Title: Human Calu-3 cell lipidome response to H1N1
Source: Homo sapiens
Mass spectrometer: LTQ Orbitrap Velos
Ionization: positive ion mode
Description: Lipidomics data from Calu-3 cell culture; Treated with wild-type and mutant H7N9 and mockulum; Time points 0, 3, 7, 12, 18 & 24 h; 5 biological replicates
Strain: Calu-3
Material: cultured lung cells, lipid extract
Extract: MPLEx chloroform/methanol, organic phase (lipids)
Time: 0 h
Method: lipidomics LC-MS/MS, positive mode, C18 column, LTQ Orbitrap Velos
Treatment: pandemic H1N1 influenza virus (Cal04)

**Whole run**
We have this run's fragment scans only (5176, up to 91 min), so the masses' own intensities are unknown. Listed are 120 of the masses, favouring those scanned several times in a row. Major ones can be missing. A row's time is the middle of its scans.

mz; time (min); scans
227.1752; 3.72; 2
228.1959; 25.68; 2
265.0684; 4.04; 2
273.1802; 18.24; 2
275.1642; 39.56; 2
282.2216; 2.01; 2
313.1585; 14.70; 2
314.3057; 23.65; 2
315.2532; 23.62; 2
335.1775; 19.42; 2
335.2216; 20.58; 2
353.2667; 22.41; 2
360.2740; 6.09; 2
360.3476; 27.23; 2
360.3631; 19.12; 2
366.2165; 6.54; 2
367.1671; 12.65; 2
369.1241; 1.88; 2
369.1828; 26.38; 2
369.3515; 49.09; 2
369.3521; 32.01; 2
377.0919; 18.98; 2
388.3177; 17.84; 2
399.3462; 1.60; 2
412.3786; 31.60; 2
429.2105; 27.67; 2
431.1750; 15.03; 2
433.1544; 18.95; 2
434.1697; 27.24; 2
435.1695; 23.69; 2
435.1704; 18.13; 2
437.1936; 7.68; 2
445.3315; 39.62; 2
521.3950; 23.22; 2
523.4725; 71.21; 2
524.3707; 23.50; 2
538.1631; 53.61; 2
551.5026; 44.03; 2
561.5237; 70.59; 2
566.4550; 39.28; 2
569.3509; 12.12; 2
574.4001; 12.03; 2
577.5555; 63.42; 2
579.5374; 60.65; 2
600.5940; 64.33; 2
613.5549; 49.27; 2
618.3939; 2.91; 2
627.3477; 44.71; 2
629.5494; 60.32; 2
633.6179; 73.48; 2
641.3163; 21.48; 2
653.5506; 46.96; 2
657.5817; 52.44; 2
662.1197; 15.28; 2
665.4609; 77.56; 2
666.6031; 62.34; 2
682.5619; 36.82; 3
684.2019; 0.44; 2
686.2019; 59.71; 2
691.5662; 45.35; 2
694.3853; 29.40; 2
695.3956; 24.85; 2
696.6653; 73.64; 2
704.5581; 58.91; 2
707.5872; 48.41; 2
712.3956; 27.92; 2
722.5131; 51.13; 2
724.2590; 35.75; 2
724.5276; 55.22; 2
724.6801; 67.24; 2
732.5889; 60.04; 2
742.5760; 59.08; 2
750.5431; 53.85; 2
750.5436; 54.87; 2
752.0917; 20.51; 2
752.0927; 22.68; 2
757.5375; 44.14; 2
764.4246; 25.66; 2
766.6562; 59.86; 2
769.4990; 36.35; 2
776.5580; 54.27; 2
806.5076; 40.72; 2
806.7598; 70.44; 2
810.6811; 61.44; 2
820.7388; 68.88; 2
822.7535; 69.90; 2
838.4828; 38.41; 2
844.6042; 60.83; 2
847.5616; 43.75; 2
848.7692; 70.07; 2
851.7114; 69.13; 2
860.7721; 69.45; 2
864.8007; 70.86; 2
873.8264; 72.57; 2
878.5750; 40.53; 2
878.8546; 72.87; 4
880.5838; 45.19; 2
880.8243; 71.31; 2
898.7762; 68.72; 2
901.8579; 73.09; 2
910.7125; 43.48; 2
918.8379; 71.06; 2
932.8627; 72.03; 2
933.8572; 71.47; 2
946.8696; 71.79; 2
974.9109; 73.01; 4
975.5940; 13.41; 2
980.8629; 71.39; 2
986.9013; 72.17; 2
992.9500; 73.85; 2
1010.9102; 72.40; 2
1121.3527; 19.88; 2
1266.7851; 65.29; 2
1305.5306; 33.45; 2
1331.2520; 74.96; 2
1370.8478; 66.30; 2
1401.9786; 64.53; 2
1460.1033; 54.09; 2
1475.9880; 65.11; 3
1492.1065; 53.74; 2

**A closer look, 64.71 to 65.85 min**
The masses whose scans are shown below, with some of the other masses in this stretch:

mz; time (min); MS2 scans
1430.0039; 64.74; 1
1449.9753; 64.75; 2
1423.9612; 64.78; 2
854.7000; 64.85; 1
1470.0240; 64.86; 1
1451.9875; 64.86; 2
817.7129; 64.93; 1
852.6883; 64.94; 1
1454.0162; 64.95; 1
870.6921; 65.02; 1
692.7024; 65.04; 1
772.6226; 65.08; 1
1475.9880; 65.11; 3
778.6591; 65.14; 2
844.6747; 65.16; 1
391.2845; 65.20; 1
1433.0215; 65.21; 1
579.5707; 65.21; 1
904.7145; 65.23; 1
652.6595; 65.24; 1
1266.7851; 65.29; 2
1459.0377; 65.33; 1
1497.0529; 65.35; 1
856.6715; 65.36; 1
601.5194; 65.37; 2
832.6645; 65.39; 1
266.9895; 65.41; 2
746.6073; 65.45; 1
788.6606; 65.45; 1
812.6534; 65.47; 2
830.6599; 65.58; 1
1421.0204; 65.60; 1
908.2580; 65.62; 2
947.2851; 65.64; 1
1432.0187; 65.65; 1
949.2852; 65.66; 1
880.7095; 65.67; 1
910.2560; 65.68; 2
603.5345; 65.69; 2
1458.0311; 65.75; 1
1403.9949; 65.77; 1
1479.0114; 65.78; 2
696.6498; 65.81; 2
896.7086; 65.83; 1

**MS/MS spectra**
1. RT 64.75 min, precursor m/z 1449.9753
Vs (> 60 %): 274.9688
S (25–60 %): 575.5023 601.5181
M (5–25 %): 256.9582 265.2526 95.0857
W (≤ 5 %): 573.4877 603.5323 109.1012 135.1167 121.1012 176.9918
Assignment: Best ion formula, uncertain: C79H144NaO17P2+.
Annotated peaks:
95.0857 C7H11+
256.9582 C3H8NaO8P2+
265.2526 C18H33O+
274.9688 C3H10NaO9P2+

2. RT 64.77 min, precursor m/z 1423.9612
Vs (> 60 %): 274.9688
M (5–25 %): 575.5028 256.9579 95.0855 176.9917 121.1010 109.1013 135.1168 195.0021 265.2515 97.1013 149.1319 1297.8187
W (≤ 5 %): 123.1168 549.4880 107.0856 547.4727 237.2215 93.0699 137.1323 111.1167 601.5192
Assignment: Tentatively the lipid CL 68:4 (C77H142O17P2, [M+Na]+).
Annotated peaks:
95.0855 C7H11+
97.1013 C7H13+
109.1013 C8H13+
121.1010 C9H13+
123.1168 C9H15+
135.1168 C10H15+
149.1319 C11H17+
176.9917 C3H7NaO5P+
195.0021 C3H9NaO6P+
256.9579 C3H8NaO8P2+
265.2515 C18H33O+
274.9688 C3H10NaO9P2+
1297.8187 C68H124NaO17P2+

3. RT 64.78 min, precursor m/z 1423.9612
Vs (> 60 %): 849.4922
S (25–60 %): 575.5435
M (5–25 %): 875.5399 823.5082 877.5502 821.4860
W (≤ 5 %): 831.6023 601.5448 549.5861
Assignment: Best ion formula, uncertain: C77H142NaO17P2+. This scan alone may not settle the call. Much of the strong signal is not assigned to this ion.

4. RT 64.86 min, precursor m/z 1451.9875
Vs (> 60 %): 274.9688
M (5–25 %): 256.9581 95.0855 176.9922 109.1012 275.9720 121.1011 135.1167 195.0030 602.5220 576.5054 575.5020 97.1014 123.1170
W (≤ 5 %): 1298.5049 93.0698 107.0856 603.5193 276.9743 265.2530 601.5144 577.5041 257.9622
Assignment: By mass alone: 135.1167 C10H15+, 123.1170 C9H15+, 121.1011 C9H13+, 109.1012 C8H13+, 97.1014 C7H13+, 95.0855 C7H11+.

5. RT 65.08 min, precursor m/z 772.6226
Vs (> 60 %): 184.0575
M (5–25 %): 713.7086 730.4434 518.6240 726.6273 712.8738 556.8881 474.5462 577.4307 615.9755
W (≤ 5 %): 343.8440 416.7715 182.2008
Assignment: Best ion formula, uncertain: C44H87NO7P+.

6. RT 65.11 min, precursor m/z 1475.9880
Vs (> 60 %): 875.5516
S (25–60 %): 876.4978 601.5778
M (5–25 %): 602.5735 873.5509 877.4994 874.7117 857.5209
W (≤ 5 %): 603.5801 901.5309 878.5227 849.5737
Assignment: Best ion formula, uncertain: C81H146NaO17P2+. This scan alone may not settle the call. Much of the strong signal is not assigned to this ion.

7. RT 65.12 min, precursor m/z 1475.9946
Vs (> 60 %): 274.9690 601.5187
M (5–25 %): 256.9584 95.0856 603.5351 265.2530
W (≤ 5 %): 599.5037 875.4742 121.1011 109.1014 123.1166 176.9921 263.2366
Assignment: Best ion formula, uncertain: C81H146NaO17P2+. Class: Glycerophospholipids.
Annotated peaks:
95.0856 C7H11+
256.9584 C3H8NaO8P2+
265.2530 C18H33O+
274.9690 C3H10NaO9P2+

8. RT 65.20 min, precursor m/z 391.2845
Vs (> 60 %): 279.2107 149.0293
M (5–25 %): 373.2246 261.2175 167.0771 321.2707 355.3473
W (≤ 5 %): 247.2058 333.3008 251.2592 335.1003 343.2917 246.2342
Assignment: Best ion formula, uncertain: C24H39O4+.

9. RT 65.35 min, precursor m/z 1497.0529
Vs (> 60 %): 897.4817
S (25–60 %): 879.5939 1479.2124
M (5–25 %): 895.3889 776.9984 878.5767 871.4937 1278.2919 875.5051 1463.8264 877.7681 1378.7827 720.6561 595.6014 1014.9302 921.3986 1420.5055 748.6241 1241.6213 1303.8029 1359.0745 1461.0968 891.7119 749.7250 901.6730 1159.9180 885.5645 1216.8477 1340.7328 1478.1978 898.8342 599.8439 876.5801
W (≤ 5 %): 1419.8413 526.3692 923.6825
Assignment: Best ion formula, uncertain: C83H152NO17P2+. Much of the strong signal is not assigned to this ion.

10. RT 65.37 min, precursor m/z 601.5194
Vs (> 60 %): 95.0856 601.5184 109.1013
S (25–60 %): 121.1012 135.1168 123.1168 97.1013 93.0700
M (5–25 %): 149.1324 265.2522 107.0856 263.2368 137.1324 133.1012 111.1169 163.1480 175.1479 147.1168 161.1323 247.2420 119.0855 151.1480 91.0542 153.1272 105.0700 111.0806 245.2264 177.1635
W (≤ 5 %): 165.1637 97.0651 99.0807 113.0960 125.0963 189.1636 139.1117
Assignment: Likely formula C39H70O5 ([M+H-H2O]+, ion C39H69O4+).
Annotated peaks:
91.0542 C7H7+
93.0700 C7H9+
95.0856 C7H11+
97.0651 C6H9O+
97.1013 C7H13+
99.0807 C6H11O+
105.0700 C8H9+
107.0856 C8H11+
109.1013 C8H13+
111.0806 C7H11O+
111.1169 C8H15+
113.0960 C7H13O+
119.0855 C9H11+
121.1012 C9H13+
123.1168 C9H15+
125.0963 C8H13O+
133.1012 C10H13+
135.1168 C10H15+
137.1324 C10H17+
147.1168 C11H15+
149.1324 C11H17+
151.1480 C11H19+
153.1272 C10H17O+
161.1323 C12H17+
163.1480 C12H19+
165.1637 C12H21+
175.1479 C13H19+
177.1635 C13H21+
245.2264 C18H29+
247.2420 C18H31+
263.2368 C18H31O+
265.2522 C18H33O+
601.5184 C39H69O4+ precursor

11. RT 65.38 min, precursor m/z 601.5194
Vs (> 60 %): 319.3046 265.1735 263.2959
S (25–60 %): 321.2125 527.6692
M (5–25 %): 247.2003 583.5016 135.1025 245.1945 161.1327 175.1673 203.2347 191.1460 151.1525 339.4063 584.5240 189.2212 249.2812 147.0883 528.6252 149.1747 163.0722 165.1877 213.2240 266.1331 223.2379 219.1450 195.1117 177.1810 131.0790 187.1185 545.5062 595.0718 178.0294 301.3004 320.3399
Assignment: Best ion formula, uncertain: C39H69O4+.

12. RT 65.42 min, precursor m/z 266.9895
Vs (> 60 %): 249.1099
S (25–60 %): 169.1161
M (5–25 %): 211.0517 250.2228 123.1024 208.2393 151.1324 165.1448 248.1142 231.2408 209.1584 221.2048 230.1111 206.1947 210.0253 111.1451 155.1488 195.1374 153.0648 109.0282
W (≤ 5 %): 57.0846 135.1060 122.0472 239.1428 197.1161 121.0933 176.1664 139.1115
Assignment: Reads as inorganic or metal-containing ion. This scan alone may not settle the call.

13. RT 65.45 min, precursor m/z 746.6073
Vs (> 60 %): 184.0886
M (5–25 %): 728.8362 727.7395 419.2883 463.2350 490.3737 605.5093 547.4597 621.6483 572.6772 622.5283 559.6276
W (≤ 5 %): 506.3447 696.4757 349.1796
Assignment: Best ion formula, uncertain: C42H85NO7P+. This scan alone may not settle the call.

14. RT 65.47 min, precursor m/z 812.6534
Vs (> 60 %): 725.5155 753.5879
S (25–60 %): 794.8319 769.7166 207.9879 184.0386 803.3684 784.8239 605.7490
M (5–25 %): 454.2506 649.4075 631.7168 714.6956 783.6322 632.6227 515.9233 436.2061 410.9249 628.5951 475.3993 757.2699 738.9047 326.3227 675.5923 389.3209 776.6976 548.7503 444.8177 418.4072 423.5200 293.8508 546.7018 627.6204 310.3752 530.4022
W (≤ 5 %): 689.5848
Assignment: Best ion formula, uncertain: C47H91NO7P+. This scan alone may not settle the call.

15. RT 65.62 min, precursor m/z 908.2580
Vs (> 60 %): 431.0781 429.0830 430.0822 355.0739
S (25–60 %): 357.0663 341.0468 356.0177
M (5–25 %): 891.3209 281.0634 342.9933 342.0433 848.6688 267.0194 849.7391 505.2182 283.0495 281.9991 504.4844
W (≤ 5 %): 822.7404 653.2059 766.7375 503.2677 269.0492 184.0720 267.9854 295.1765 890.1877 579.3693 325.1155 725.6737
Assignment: Reads as siloxane background ion. This scan alone may not settle the call.

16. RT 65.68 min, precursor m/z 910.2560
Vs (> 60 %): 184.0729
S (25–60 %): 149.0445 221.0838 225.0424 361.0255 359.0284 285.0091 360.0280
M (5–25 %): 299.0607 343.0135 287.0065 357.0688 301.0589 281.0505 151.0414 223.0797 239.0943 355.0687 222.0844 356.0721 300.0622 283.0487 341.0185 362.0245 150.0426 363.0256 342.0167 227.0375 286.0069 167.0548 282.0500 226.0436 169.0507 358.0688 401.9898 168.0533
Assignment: By mass alone: 169.0507 C9H5N4+, 149.0445 C5H9O5+.

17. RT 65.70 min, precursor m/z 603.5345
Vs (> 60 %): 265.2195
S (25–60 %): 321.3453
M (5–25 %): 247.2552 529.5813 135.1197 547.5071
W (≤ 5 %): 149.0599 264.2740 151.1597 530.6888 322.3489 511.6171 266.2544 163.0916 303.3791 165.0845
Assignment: Best ion formula, uncertain: C39H71O4+.

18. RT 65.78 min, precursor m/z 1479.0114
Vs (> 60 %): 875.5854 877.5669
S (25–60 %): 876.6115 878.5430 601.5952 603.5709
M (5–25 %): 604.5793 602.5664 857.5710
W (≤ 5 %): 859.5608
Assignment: Best ion formula, uncertain: C81H148NaO17P2+. The selected precursor is its M+1 isotope peak.

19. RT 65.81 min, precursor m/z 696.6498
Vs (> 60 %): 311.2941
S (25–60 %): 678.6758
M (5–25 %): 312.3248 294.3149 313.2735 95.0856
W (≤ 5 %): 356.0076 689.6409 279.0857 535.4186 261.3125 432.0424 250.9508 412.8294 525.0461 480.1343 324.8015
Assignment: Best ion formula, uncertain: C43H86NO5+. This scan alone may not settle the call.
Annotated peaks:
95.0856 C7H11+
294.3149 C20H40N+
311.2941 C20H39O2+
312.3248 C20H42NO+
313.2735 C19H37O3+

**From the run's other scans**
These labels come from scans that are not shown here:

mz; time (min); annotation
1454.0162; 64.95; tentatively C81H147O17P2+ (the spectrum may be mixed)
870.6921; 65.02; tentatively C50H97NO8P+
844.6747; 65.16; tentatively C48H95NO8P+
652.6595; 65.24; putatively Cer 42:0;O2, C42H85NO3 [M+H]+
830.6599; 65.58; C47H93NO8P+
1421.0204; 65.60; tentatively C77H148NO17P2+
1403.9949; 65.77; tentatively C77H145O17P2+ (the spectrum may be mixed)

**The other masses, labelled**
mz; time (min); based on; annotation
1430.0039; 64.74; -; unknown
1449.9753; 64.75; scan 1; tentatively C79H144NaO17P2+
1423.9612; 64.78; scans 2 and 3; tentatively CL 68:4, C77H142O17P2 [M+Na]+
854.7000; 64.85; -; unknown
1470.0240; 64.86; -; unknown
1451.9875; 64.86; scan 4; unknown
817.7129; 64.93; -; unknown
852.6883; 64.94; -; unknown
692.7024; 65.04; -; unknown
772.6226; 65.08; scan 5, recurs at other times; tentatively C44H87NO7P+ (perhaps background, or a peak's tail)
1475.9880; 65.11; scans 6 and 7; tentatively C81H146NaO17P2+ (the spectrum may be mixed)
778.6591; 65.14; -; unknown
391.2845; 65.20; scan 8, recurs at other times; tentatively C24H39O4+ (perhaps background, or a peak's tail)
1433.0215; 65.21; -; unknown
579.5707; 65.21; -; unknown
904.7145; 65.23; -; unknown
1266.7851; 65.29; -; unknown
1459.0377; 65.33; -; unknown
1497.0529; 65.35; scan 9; tentatively C83H152NO17P2+ (the spectrum may be mixed)
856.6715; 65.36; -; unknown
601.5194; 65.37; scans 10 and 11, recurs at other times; probably C39H70O5 [M+H-H2O]+ (perhaps background, or a peak's tail)
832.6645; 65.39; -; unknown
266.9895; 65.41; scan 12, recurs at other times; probably an inorganic or metal-containing ion (perhaps background, or a peak's tail)
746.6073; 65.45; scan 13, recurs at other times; tentatively C42H85NO7P+ (perhaps background, or a peak's tail)
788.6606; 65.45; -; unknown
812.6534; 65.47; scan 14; tentatively C47H91NO7P+
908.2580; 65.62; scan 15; probably a siloxane background ion
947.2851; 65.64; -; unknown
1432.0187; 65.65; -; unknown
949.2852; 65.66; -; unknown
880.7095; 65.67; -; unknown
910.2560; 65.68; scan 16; unknown
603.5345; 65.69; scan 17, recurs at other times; tentatively C39H71O4+ (perhaps background, or a peak's tail)
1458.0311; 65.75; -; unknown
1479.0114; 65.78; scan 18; perhaps an isotope peak of C81H148NaO17P2+
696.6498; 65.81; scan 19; tentatively C43H86NO5+
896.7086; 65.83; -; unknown